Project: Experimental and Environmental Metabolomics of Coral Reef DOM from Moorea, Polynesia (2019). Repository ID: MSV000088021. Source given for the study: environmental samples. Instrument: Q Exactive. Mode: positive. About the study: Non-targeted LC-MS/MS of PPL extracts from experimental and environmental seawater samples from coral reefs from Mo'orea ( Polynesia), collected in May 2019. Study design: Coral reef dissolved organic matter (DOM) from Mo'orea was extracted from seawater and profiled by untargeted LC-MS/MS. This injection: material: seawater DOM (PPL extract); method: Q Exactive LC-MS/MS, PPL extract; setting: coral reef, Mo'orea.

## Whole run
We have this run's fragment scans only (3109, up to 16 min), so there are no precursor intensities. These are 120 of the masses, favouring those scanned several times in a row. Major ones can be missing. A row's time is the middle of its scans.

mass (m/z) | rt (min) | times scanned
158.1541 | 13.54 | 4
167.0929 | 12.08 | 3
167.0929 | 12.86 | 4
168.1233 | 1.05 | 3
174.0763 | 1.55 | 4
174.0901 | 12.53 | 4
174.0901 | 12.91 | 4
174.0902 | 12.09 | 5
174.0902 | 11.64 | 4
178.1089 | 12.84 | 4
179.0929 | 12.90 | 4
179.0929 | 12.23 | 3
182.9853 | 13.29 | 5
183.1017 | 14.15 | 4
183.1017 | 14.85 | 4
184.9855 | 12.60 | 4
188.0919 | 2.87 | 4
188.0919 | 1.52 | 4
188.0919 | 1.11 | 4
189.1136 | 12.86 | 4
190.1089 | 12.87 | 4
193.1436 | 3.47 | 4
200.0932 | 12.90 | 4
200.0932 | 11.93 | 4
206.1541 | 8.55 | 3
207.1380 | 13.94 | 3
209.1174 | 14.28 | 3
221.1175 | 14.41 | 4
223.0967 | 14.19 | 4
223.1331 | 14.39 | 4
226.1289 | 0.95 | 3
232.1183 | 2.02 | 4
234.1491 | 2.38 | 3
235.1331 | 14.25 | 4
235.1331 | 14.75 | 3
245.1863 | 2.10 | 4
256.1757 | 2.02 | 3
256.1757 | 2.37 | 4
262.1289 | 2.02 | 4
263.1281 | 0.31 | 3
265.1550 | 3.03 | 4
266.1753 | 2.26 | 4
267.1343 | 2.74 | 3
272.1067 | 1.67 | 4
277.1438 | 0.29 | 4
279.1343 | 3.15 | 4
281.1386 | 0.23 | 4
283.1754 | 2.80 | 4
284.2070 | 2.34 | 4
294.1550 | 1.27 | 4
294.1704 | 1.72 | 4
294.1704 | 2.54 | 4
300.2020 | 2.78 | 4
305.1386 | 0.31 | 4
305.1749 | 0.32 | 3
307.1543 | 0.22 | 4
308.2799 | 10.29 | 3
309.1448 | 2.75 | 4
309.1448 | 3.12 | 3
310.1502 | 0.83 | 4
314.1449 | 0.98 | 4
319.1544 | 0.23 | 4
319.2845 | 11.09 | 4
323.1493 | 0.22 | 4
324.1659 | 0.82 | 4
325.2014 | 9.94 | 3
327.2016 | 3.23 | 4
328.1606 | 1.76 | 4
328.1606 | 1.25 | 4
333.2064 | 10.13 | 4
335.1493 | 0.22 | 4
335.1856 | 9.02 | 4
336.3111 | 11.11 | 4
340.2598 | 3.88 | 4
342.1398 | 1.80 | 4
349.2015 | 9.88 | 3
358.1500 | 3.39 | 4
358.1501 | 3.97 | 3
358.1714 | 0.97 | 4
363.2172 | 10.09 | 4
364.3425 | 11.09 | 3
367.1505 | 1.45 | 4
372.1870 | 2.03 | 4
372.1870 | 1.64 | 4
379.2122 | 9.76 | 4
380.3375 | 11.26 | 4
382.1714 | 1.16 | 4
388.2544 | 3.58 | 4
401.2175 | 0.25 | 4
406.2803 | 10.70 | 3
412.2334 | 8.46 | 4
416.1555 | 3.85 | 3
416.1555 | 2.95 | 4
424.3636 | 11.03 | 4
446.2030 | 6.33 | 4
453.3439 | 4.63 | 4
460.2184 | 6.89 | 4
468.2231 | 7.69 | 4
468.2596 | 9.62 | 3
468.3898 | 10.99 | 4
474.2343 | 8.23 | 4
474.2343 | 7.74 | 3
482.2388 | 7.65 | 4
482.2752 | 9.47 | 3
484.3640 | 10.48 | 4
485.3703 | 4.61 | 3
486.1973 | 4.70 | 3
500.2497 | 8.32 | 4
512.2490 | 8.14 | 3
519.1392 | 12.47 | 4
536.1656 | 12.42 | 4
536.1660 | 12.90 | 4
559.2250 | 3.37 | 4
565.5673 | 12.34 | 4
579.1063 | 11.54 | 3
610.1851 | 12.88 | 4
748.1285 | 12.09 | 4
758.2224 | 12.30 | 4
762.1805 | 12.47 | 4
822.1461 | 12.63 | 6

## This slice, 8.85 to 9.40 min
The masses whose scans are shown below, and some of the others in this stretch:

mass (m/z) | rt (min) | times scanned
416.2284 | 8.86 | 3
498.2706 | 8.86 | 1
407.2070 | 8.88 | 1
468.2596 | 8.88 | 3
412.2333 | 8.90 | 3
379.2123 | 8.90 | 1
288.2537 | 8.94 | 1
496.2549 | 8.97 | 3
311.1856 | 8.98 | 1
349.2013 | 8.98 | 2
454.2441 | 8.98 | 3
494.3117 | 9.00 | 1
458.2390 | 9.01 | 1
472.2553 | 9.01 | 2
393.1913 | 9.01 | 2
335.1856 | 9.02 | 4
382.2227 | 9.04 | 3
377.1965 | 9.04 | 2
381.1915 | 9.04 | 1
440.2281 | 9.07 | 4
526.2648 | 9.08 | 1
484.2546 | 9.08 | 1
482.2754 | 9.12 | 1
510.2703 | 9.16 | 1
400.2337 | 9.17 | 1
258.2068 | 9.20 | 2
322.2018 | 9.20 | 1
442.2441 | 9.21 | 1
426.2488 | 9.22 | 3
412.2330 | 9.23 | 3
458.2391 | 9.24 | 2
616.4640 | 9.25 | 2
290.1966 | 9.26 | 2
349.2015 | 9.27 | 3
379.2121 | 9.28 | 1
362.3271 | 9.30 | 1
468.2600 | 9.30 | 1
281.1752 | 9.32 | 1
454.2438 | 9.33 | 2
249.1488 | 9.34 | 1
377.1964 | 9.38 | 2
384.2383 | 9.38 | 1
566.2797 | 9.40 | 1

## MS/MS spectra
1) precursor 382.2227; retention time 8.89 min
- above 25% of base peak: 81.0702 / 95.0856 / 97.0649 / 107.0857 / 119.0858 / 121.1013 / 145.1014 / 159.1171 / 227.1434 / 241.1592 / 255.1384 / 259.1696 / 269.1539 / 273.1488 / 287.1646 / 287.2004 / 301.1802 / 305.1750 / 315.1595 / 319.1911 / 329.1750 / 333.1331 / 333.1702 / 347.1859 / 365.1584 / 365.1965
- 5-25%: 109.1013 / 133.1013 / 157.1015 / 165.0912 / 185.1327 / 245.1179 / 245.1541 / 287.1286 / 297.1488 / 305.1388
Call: Likely formula C20H28O6 ([M+NH4]+, ion C20H32NO6+).
Peak assignments:
81.0702 = C6H9+
95.0856 = C7H11+
97.0649 = C6H9O+
107.0857 = C8H11+
109.1013 = C8H13+
119.0858 = C9H11+
121.1013 = C9H13+
133.1013 = C10H13+
145.1014 = C11H13+
157.1015 = C12H13+
159.1171 = C12H15+
165.0912 = C10H13O2+
185.1327 = C14H17+
241.1592 = C17H21O+
245.1541 = C16H21O2+
255.1384 = C17H19O2+
259.1696 = C17H23O2+
269.1539 = C18H21O2+
273.1488 = C17H21O3+
287.1286 = C17H19O4+
287.1646 = C18H23O3+
287.2004 = C19H27O2+ (loss of CH5NO4)
297.1488 = C19H21O3+
301.1802 = C19H25O3+
305.1388 = C17H21O5+
305.1750 = C18H25O4+ (loss of C2H7NO2)
315.1595 = C19H23O4+
319.1911 = C19H27O4+ (loss of CH5NO2)
329.1750 = C20H25O4+ (loss of 2 H2O + NH3)
333.1702 = C19H25O5+
347.1859 = C20H27O5+ (loss of H2O + NH3)
365.1965 = C20H29O6+ (loss of NH3)

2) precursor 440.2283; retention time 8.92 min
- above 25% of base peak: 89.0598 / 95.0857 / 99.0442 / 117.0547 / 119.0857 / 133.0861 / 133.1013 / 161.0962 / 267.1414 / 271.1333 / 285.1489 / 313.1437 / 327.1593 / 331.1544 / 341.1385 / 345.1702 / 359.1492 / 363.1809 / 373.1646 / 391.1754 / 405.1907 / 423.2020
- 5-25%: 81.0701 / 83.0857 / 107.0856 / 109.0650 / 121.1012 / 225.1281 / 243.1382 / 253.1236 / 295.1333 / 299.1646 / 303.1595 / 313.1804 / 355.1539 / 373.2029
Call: Likely formula C22H30O8 ([M+NH4]+, ion C22H34NO8+).
Peak assignments:
81.0701 = C6H9+
83.0857 = C6H11+
89.0598 = C4H9O2+
95.0857 = C7H11+
99.0442 = C5H7O2+
107.0856 = C8H11+
109.0650 = C7H9O+
117.0547 = C5H9O3+
119.0857 = C9H11+
121.1012 = C9H13+
133.0861 = C6H13O3+
133.1013 = C10H13+
161.0962 = C11H13O+
225.1281 = C16H17O+
243.1382 = C16H19O2+
295.1333 = C19H19O3+
299.1646 = C19H23O3+
303.1595 = C18H23O4+
313.1437 = C19H21O4+
313.1804 = C20H25O3+
327.1593 = C20H23O4+
331.1544 = C19H23O5+
341.1385 = C20H21O5+
345.1702 = C20H25O5+
355.1539 = C21H23O5+
359.1492 = C20H23O6+
363.1809 = C20H27O6+ (loss of C2H7NO2)
373.1646 = C21H25O6+
391.1754 = C21H27O7+
405.1907 = C22H29O7+ (loss of H2O + NH3)
423.2020 = C22H31O8+ (loss of NH3)

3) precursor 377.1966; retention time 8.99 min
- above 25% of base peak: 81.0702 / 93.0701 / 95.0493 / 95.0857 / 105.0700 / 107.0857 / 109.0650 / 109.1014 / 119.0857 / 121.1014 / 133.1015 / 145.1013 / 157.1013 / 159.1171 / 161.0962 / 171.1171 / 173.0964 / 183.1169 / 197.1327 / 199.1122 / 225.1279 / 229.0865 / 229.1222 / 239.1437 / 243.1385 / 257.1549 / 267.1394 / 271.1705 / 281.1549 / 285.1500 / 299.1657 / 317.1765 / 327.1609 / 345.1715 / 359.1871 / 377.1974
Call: Likely formula C21H28O6 ([M+H]+, ion C21H29O6+). Likely class: Prenol lipids.
Peak assignments:
81.0702 = C6H9+
93.0701 = C7H9+
95.0493 = C6H7O+
95.0857 = C7H11+
105.0700 = C8H9+
107.0857 = C8H11+
109.0650 = C7H9O+
109.1014 = C8H13+
119.0857 = C9H11+
121.1014 = C9H13+
133.1015 = C10H13+
145.1013 = C11H13+
157.1013 = C12H13+
159.1171 = C12H15+
161.0962 = C11H13O+
171.1171 = C13H15+
173.0964 = C12H13O+
183.1169 = C14H15+
197.1327 = C15H17+
199.1122 = C14H15O+
225.1279 = C16H17O+
229.0865 = C14H13O3+
229.1222 = C15H17O2+
239.1437 = C17H19O+
243.1385 = C16H19O2+
257.1549 = C17H21O2+
271.1705 = C18H23O2+
281.1549 = C19H21O2+
377.1974 = C21H29O6+ (precursor)

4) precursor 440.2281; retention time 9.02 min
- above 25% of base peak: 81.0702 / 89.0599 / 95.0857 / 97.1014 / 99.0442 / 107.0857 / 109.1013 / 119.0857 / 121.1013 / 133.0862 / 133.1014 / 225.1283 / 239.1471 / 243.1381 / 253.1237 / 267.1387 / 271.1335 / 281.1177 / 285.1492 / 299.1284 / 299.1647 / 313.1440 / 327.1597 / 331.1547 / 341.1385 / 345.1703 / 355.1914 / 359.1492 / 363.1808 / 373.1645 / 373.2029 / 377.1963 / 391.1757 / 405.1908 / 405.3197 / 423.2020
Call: Likely formula C22H30O8 ([M+NH4]+, ion C22H34NO8+).
Peak assignments:
81.0702 = C6H9+
89.0599 = C4H9O2+
95.0857 = C7H11+
97.1014 = C7H13+
99.0442 = C5H7O2+
107.0857 = C8H11+
109.1013 = C8H13+
119.0857 = C9H11+
121.1013 = C9H13+
133.0862 = C6H13O3+
133.1014 = C10H13+
225.1283 = C16H17O+
243.1381 = C16H19O2+
299.1647 = C19H23O3+
313.1440 = C19H21O4+
327.1597 = C20H23O4+
331.1547 = C19H23O5+
341.1385 = C20H21O5+
345.1703 = C20H25O5+
359.1492 = C20H23O6+
363.1808 = C20H27O6+ (loss of C2H7NO2)
373.1645 = C21H25O6+
377.1963 = C21H29O6+ (loss of CH5NO2)
391.1757 = C21H27O7+
405.1908 = C22H29O7+ (loss of H2O + NH3)
423.2020 = C22H31O8+ (loss of NH3)

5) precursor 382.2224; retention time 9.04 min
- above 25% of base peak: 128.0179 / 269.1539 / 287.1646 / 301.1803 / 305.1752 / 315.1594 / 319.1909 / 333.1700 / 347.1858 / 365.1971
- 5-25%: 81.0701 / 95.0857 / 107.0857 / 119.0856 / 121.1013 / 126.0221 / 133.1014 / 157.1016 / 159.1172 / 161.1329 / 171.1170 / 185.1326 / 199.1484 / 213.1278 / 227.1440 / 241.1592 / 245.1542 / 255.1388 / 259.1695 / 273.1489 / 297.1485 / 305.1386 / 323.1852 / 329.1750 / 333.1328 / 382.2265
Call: Likely formula C20H28O6 ([M+NH4]+, ion C20H32NO6+).
Peak assignments:
81.0701 = C6H9+
95.0857 = C7H11+
107.0857 = C8H11+
119.0856 = C9H11+
121.1013 = C9H13+
133.1014 = C10H13+
157.1016 = C12H13+
159.1172 = C12H15+
161.1329 = C12H17+
171.1170 = C13H15+
185.1326 = C14H17+
199.1484 = C15H19+
241.1592 = C17H21O+
245.1542 = C16H21O2+
255.1388 = C17H19O2+
259.1695 = C17H23O2+
269.1539 = C18H21O2+
273.1489 = C17H21O3+
287.1646 = C18H23O3+
297.1485 = C19H21O3+
301.1803 = C19H25O3+
305.1386 = C17H21O5+
305.1752 = C18H25O4+ (loss of C2H7NO2)
315.1594 = C19H23O4+
319.1909 = C19H27O4+ (loss of CH5NO2)
323.1852 = C18H27O5+ (loss of C2H5NO)
329.1750 = C20H25O4+ (loss of 2 H2O + NH3)
333.1700 = C19H25O5+
347.1858 = C20H27O5+ (loss of H2O + NH3)
365.1971 = C20H29O6+ (loss of NH3)
382.2265 = C20H32NO6+ (precursor)

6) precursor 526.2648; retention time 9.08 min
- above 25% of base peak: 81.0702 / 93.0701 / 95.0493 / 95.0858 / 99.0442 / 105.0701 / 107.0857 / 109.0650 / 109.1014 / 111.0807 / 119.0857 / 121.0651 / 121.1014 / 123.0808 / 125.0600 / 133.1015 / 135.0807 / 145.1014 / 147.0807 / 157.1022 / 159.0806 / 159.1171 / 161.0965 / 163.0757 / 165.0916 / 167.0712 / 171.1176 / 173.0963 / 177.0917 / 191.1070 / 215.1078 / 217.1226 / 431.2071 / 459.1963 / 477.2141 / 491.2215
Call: Likely formula C26H36O10 ([M+NH4]+, ion C26H40NO10+).
Peak assignments:
81.0702 = C6H9+
93.0701 = C7H9+
95.0493 = C6H7O+
95.0858 = C7H11+
99.0442 = C5H7O2+
105.0701 = C8H9+
107.0857 = C8H11+
109.0650 = C7H9O+
109.1014 = C8H13+
111.0807 = C7H11O+
119.0857 = C9H11+
121.0651 = C8H9O+
121.1014 = C9H13+
123.0808 = C8H11O+
125.0600 = C7H9O2+
133.1015 = C10H13+
135.0807 = C9H11O+
145.1014 = C11H13+
147.0807 = C10H11O+
157.1022 = C12H13+
159.0806 = C11H11O+
159.1171 = C12H15+
161.0965 = C11H13O+
163.0757 = C10H11O2+
165.0916 = C10H13O2+
167.0712 = C9H11O3+
171.1176 = C13H15+
173.0963 = C12H13O+
177.0917 = C11H13O2+
191.1070 = C12H15O2+
215.1078 = C14H15O2+
217.1226 = C14H17O2+
431.2071 = C24H31O7+
477.2141 = C25H33O9+

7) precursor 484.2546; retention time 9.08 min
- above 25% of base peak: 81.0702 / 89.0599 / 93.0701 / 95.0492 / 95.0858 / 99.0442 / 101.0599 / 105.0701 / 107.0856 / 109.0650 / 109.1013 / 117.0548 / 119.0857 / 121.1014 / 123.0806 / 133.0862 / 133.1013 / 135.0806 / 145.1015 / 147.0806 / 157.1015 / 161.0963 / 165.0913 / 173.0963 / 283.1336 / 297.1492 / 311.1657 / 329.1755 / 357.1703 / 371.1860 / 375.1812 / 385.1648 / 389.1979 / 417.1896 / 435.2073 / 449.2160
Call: Likely formula C24H34O9 ([M+NH4]+, ion C24H38NO9+).
Peak assignments:
81.0702 = C6H9+
89.0599 = C4H9O2+
93.0701 = C7H9+
95.0492 = C6H7O+
95.0858 = C7H11+
99.0442 = C5H7O2+
101.0599 = C5H9O2+
105.0701 = C8H9+
107.0856 = C8H11+
109.0650 = C7H9O+
109.1013 = C8H13+
117.0548 = C5H9O3+
119.0857 = C9H11+
121.1014 = C9H13+
123.0806 = C8H11O+
133.0862 = C6H13O3+
133.1013 = C10H13+
135.0806 = C9H11O+
145.1015 = C11H13+
147.0806 = C10H11O+
157.1015 = C12H13+
161.0963 = C11H13O+
165.0913 = C10H13O2+
173.0963 = C12H13O+
357.1703 = C21H25O5+
371.1860 = C22H27O5+
375.1812 = C21H27O6+
385.1648 = C22H25O6+

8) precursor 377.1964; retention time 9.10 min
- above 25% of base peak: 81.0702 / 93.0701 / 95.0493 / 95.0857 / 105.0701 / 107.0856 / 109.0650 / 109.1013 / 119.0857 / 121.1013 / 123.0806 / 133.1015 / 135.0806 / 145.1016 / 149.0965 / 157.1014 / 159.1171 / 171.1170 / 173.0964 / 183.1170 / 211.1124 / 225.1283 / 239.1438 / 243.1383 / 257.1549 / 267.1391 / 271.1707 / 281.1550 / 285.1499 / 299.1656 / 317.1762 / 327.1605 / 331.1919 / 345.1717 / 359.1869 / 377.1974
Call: Likely formula C21H28O6 ([M+H]+, ion C21H29O6+). Likely class: Prenol lipids.
Peak assignments:
81.0702 = C6H9+
93.0701 = C7H9+
95.0493 = C6H7O+
95.0857 = C7H11+
105.0701 = C8H9+
107.0856 = C8H11+
109.0650 = C7H9O+
109.1013 = C8H13+
119.0857 = C9H11+
121.1013 = C9H13+
123.0806 = C8H11O+
133.1015 = C10H13+
135.0806 = C9H11O+
145.1016 = C11H13+
149.0965 = C10H13O+
157.1014 = C12H13+
159.1171 = C12H15+
171.1170 = C13H15+
173.0964 = C12H13O+
183.1170 = C14H15+
211.1124 = C15H15O+
225.1283 = C16H17O+
239.1438 = C17H19O+
243.1383 = C16H19O2+
257.1549 = C17H21O2+
267.1391 = C18H19O2+
285.1499 = C18H21O3+ (loss of C3H8O3)
327.1605 = C20H23O4+
359.1869 = C21H27O5+ (loss of H2O)
377.1974 = C21H29O6+ (precursor)

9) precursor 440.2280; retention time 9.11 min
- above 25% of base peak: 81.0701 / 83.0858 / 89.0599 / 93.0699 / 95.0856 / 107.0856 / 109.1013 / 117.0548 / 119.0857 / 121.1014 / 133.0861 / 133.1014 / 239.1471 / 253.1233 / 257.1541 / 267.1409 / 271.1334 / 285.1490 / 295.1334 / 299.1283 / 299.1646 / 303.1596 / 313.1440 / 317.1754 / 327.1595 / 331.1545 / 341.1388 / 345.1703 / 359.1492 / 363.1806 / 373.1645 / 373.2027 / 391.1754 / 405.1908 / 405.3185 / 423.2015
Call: Likely formula C22H30O8 ([M+NH4]+, ion C22H34NO8+).
Peak assignments:
81.0701 = C6H9+
83.0858 = C6H11+
89.0599 = C4H9O2+
93.0699 = C7H9+
95.0856 = C7H11+
107.0856 = C8H11+
109.1013 = C8H13+
117.0548 = C5H9O3+
119.0857 = C9H11+
121.1014 = C9H13+
133.0861 = C6H13O3+
133.1014 = C10H13+
257.1541 = C17H21O2+
295.1334 = C19H19O3+
299.1646 = C19H23O3+
303.1596 = C18H23O4+
313.1440 = C19H21O4+
317.1754 = C19H25O4+
327.1595 = C20H23O4+
331.1545 = C19H23O5+
341.1388 = C20H21O5+
345.1703 = C20H25O5+
359.1492 = C20H23O6+
363.1806 = C20H27O6+ (loss of C2H7NO2)
373.1645 = C21H25O6+
391.1754 = C21H27O7+
405.1908 = C22H29O7+ (loss of H2O + NH3)
423.2015 = C22H31O8+ (loss of NH3)

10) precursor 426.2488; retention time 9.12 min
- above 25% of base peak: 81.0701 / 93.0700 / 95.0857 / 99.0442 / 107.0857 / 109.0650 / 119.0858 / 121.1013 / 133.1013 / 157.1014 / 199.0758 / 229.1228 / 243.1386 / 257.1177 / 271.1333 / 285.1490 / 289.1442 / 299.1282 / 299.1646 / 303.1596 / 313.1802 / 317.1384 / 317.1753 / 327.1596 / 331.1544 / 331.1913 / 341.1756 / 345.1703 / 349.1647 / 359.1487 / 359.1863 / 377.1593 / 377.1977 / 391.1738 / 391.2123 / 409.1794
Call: Likely formula C22H32O7 ([M+NH4]+, ion C22H36NO7+).
Peak assignments:
81.0701 = C6H9+
93.0700 = C7H9+
95.0857 = C7H11+
99.0442 = C5H7O2+
107.0857 = C8H11+
109.0650 = C7H9O+
119.0858 = C9H11+
121.1013 = C9H13+
133.1013 = C10H13+
157.1014 = C12H13+
199.0758 = C13H11O2+
229.1228 = C15H17O2+
299.1646 = C19H23O3+
313.1802 = C20H25O3+
317.1753 = C19H25O4+
327.1596 = C20H23O4+
331.1544 = C19H23O5+
331.1913 = C20H27O4+
341.1756 = C21H25O4+
345.1703 = C20H25O5+
349.1647 = C19H25O6+
359.1863 = C21H27O5+
391.2123 = C22H31O6+ (loss of H2O + NH3)

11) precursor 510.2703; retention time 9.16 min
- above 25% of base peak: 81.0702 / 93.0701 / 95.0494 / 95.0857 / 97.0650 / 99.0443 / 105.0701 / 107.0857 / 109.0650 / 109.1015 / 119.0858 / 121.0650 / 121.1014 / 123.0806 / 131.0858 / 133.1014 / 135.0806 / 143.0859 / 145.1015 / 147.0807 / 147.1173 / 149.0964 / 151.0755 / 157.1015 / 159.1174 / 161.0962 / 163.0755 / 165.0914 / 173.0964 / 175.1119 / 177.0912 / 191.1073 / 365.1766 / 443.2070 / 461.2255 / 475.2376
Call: Likely formula C26H36O9 ([M+NH4]+, ion C26H40NO9+).
Peak assignments:
81.0702 = C6H9+
93.0701 = C7H9+
95.0494 = C6H7O+
95.0857 = C7H11+
97.0650 = C6H9O+
99.0443 = C5H7O2+
105.0701 = C8H9+
107.0857 = C8H11+
109.0650 = C7H9O+
109.1015 = C8H13+
119.0858 = C9H11+
121.0650 = C8H9O+
121.1014 = C9H13+
123.0806 = C8H11O+
131.0858 = C10H11+
133.1014 = C10H13+
135.0806 = C9H11O+
143.0859 = C11H11+
145.1015 = C11H13+
147.0807 = C10H11O+
147.1173 = C11H15+
149.0964 = C10H13O+
151.0755 = C9H11O2+
157.1015 = C12H13+
159.1174 = C12H15+
161.0962 = C11H13O+
163.0755 = C10H11O2+
165.0914 = C10H13O2+
173.0964 = C12H13O+
175.1119 = C12H15O+
177.0912 = C11H13O2+
191.1073 = C12H15O2+
443.2070 = C25H31O7+

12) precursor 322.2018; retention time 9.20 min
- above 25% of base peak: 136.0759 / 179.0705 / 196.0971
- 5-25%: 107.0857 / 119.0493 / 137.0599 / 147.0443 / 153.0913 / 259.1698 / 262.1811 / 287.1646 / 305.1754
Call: Tentatively methyl (2S)-3-(4-hydroxyphenyl)-2-(octanoylamino)propanoate, CCCCCCCC(=O)NC(Cc1ccc(O)cc1)C(=O)OC or a related isomer (C18H27NO4, [M+H]+). Likely class: Carboxylic acids and derivatives.
Candidates for C18H27NO4 [M+H]+, with the chance of each:
29% methyl (2S)-3-(4-hydroxyphenyl)-2-(octanoylamino)propanoate, CCCCCCCC(=O)NC(Cc1ccc(O)cc1)C(=O)OC
71% other
Peak assignments:
107.0857 = C8H11+
119.0493 = C8H7O+
136.0759 = C8H10NO+
137.0599 = C8H9O2+
147.0443 = C9H7O2+
153.0913 = C9H13O2+
179.0705 = C10H11O3+
196.0971 = C10H14NO3+
259.1698 = C17H23O2+ (loss of CH5NO2)
262.1811 = C16H24NO2+ (loss of C2H4O2)
287.1646 = C18H23O3+ (loss of H2O + NH3)
305.1754 = C18H25O4+ (loss of NH3)

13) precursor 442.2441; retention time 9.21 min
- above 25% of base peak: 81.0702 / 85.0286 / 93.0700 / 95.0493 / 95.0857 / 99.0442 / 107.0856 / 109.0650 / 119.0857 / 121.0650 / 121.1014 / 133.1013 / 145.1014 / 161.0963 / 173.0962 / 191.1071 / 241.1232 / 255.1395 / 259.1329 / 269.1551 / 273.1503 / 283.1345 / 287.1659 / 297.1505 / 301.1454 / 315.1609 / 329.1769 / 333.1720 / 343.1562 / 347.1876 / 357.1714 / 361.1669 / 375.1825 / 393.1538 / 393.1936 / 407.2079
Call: Likely formula C22H32O8 ([M+NH4]+, ion C22H36NO8+). A better scan would help confirm this.
Peak assignments:
81.0702 = C6H9+
85.0286 = C4H5O2+
93.0700 = C7H9+
95.0493 = C6H7O+
95.0857 = C7H11+
99.0442 = C5H7O2+
107.0856 = C8H11+
109.0650 = C7H9O+
119.0857 = C9H11+
121.0650 = C8H9O+
121.1014 = C9H13+
133.1013 = C10H13+
145.1014 = C11H13+
161.0963 = C11H13O+
173.0962 = C12H13O+
191.1071 = C12H15O2+
241.1232 = C16H17O2+
407.2079 = C22H31O7+ (loss of H2O + NH3)

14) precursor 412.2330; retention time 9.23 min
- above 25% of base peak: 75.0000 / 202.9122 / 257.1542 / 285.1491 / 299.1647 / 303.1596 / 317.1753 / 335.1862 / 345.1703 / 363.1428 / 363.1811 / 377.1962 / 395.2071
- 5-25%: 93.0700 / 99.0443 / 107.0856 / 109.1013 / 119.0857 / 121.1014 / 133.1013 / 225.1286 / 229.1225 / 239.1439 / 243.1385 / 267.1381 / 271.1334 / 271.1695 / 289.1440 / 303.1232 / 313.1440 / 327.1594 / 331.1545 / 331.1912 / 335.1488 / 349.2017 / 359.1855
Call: Likely formula C21H30O7 ([M+NH4]+, ion C21H34NO7+).
Peak assignments:
93.0700 = C7H9+
99.0443 = C5H7O2+
107.0856 = C8H11+
109.1013 = C8H13+
119.0857 = C9H11+
121.1014 = C9H13+
133.1013 = C10H13+
225.1286 = C16H17O+
267.1381 = C18H19O2+
271.1695 = C18H23O2+
285.1491 = C18H21O3+
299.1647 = C19H23O3+
303.1596 = C18H23O4+
313.1440 = C19H21O4+
317.1753 = C19H25O4+
327.1594 = C20H23O4+
331.1545 = C19H23O5+
331.1912 = C20H27O4+
335.1488 = C18H23O6+
335.1862 = C19H27O5+ (loss of C2H7NO2)
345.1703 = C20H25O5+
349.2017 = C20H29O5+ (loss of CH5NO2)
359.1855 = C21H27O5+ (loss of 2 H2O + NH3)
363.1811 = C20H27O6+
377.1962 = C21H29O6+ (loss of H2O + NH3)
395.2071 = C21H31O7+ (loss of NH3)

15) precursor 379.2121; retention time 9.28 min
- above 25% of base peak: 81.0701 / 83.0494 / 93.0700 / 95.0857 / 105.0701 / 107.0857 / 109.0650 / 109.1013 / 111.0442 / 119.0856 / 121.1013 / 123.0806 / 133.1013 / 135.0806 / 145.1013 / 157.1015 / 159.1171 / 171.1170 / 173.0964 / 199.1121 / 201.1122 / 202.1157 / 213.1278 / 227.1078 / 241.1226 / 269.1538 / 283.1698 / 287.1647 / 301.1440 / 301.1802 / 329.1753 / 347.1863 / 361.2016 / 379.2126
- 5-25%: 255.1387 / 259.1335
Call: Likely formula C21H30O6 ([M+H]+, ion C21H31O6+).
Peak assignments:
81.0701 = C6H9+
83.0494 = C5H7O+
93.0700 = C7H9+
95.0857 = C7H11+
105.0701 = C8H9+
107.0857 = C8H11+
109.0650 = C7H9O+
109.1013 = C8H13+
111.0442 = C6H7O2+
119.0856 = C9H11+
121.1013 = C9H13+
123.0806 = C8H11O+
133.1013 = C10H13+
135.0806 = C9H11O+
145.1013 = C11H13+
157.1015 = C12H13+
159.1171 = C12H15+
171.1170 = C13H15+
173.0964 = C12H13O+
199.1121 = C14H15O+
201.1122 = C10H17O4+
213.1278 = C15H17O+
259.1335 = C16H19O3+
269.1538 = C18H21O2+
283.1698 = C19H23O2+
287.1647 = C18H23O3+ (loss of C3H8O3)
301.1440 = C18H21O4+
301.1802 = C19H25O3+ (loss of C2H6O3)
329.1753 = C20H25O4+
347.1863 = C20H27O5+ (loss of CH4O)
361.2016 = C21H29O5+ (loss of H2O)
379.2126 = C21H31O6+ (precursor)

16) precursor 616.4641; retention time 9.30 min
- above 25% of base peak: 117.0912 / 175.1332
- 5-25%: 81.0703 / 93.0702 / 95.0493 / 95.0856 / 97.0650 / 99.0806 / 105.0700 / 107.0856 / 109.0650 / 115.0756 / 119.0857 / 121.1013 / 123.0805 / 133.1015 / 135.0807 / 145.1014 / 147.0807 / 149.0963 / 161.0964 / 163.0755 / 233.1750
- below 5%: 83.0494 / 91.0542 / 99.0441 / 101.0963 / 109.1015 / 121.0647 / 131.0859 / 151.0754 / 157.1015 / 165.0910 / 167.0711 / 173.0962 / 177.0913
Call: Likely PPG (10), CC(O)COC(C)COC(C)COC(C)COC(C)COC(C)COC(C)COC(C)COC(C)COC(C)CO or a close isomer (C30H62O11, [M+NH4]+). Likely class: Organooxygen compounds.
Candidates for C30H62O11 [M+NH4]+, with the chance of each:
22% PPG (10), CC(O)COC(C)COC(C)COC(C)COC(C)COC(C)COC(C)COC(C)COC(C)COC(C)CO
78% other
Peak assignments:
81.0703 = C6H9+
83.0494 = C5H7O+
91.0542 = C7H7+
93.0702 = C7H9+
95.0493 = C6H7O+
95.0856 = C7H11+
97.0650 = C6H9O+
99.0441 = C5H7O2+
99.0806 = C6H11O+
101.0963 = C6H13O+
105.0700 = C8H9+
107.0856 = C8H11+
109.0650 = C7H9O+
109.1015 = C8H13+
115.0756 = C6H11O2+
117.0912 = C6H13O2+
119.0857 = C9H11+
121.0647 = C8H9O+
121.1013 = C9H13+
123.0805 = C8H11O+
131.0859 = C10H11+
133.1015 = C10H13+
135.0807 = C9H11O+
145.1014 = C11H13+
147.0807 = C10H11O+
149.0963 = C10H13O+
151.0754 = C9H11O2+
157.1015 = C12H13+
161.0964 = C11H13O+
163.0755 = C10H11O2+
165.0910 = C10H13O2+
167.0711 = C9H11O3+
173.0962 = C12H13O+
175.1332 = C9H19O3+
177.0913 = C11H13O2+
233.1750 = C12H25O4+

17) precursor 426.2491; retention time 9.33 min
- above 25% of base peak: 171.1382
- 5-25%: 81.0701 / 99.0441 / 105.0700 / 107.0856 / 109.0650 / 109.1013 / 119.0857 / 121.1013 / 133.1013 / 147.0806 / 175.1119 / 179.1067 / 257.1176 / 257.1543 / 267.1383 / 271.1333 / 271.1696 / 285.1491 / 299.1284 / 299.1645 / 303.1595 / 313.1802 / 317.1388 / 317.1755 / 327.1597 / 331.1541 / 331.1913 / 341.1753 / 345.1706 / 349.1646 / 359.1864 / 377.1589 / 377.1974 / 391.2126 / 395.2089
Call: Likely formula C22H32O7 ([M+NH4]+, ion C22H36NO7+).
Peak assignments:
81.0701 = C6H9+
99.0441 = C5H7O2+
105.0700 = C8H9+
107.0856 = C8H11+
109.0650 = C7H9O+
109.1013 = C8H13+
119.0857 = C9H11+
121.1013 = C9H13+
133.1013 = C10H13+
147.0806 = C10H11O+
171.1382 = C10H19O2+
175.1119 = C12H15O+
179.1067 = C11H15O2+
299.1645 = C19H23O3+
313.1802 = C20H25O3+
317.1755 = C19H25O4+
327.1597 = C20H23O4+
331.1541 = C19H23O5+
331.1913 = C20H27O4+
341.1753 = C21H25O4+
345.1706 = C20H25O5+
349.1646 = C19H25O6+
359.1864 = C21H27O5+
377.1974 = C21H29O6+
391.2126 = C22H31O6+ (loss of H2O + NH3)

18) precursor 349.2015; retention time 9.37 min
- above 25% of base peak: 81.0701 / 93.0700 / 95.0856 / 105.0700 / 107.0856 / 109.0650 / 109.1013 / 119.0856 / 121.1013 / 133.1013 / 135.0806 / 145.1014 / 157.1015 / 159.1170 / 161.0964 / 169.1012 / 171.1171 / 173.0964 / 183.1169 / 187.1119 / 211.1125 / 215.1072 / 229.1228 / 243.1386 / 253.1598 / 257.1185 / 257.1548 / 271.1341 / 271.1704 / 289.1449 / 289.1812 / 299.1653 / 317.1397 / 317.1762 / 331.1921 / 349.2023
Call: Likely formula C20H28O5 ([M+H]+, ion C20H29O5+).
Peak assignments:
81.0701 = C6H9+
93.0700 = C7H9+
95.0856 = C7H11+
105.0700 = C8H9+
107.0856 = C8H11+
109.0650 = C7H9O+
109.1013 = C8H13+
119.0856 = C9H11+
121.1013 = C9H13+
133.1013 = C10H13+
135.0806 = C9H11O+
145.1014 = C11H13+
157.1015 = C12H13+
159.1170 = C12H15+
161.0964 = C11H13O+
169.1012 = C13H13+
171.1171 = C13H15+
173.0964 = C12H13O+
183.1169 = C14H15+
187.1119 = C13H15O+
215.1072 = C14H15O2+
229.1228 = C15H17O2+
243.1386 = C16H19O2+
253.1598 = C18H21O+
257.1548 = C17H21O2+ (loss of C3H8O3)
271.1341 = C17H19O3+
271.1704 = C18H23O2+ (loss of C2H6O3)
289.1812 = C18H25O3+ (loss of C2H4O2)
299.1653 = C19H23O3+
317.1762 = C19H25O4+ (loss of CH4O)
349.2023 = C20H29O5+ (precursor)

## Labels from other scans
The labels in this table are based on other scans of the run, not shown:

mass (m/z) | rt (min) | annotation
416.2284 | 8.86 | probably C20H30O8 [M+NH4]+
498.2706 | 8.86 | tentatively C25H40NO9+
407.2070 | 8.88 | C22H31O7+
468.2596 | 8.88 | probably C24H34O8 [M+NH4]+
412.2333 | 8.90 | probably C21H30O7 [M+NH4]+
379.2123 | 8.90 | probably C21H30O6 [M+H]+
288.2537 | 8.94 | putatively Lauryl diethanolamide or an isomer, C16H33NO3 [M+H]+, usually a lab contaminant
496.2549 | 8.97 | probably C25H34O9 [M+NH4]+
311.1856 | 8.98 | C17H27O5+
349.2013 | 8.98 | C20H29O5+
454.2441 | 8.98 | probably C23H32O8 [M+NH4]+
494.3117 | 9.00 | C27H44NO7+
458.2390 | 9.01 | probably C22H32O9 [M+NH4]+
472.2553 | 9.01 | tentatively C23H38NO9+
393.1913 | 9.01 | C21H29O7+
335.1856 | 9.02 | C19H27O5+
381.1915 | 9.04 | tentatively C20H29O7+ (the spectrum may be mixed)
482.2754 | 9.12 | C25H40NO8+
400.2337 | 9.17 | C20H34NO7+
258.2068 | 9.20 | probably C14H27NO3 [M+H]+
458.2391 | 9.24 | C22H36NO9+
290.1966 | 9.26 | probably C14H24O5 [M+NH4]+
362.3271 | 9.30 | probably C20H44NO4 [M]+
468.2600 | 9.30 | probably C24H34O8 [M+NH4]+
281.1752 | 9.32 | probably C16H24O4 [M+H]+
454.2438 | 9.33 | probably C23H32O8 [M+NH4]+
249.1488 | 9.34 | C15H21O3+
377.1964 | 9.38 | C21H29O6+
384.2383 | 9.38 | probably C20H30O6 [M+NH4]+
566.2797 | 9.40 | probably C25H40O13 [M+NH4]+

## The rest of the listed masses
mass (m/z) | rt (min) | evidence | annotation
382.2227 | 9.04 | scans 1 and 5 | probably C20H28O6 [M+NH4]+
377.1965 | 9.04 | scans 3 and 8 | probably C21H28O6 [M+H]+
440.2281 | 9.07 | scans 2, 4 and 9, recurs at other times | probably C22H30O8 [M+NH4]+ (perhaps background, or a peak's tail)
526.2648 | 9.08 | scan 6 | probably C26H36O10 [M+NH4]+
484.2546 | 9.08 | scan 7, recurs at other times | probably C24H34O9 [M+NH4]+ (perhaps background, or a peak's tail)
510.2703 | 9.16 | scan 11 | probably C26H36O9 [M+NH4]+
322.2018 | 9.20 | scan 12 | tentatively methyl (2S)-3-(4-hydroxyphenyl)-2-(octanoylamino)propanoate or an isomer, C18H27NO4 [M+H]+
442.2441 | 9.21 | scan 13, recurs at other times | probably C22H32O8 [M+NH4]+ (perhaps background, or a peak's tail)
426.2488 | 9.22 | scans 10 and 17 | probably C22H32O7 [M+NH4]+
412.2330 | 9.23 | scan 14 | probably C21H30O7 [M+NH4]+
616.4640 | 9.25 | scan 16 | likely PPG (10) or an isomer, C30H62O11 [M+NH4]+, usually a lab contaminant
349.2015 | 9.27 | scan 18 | probably C20H28O5 [M+H]+
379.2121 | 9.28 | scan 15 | probably C21H30O6 [M+H]+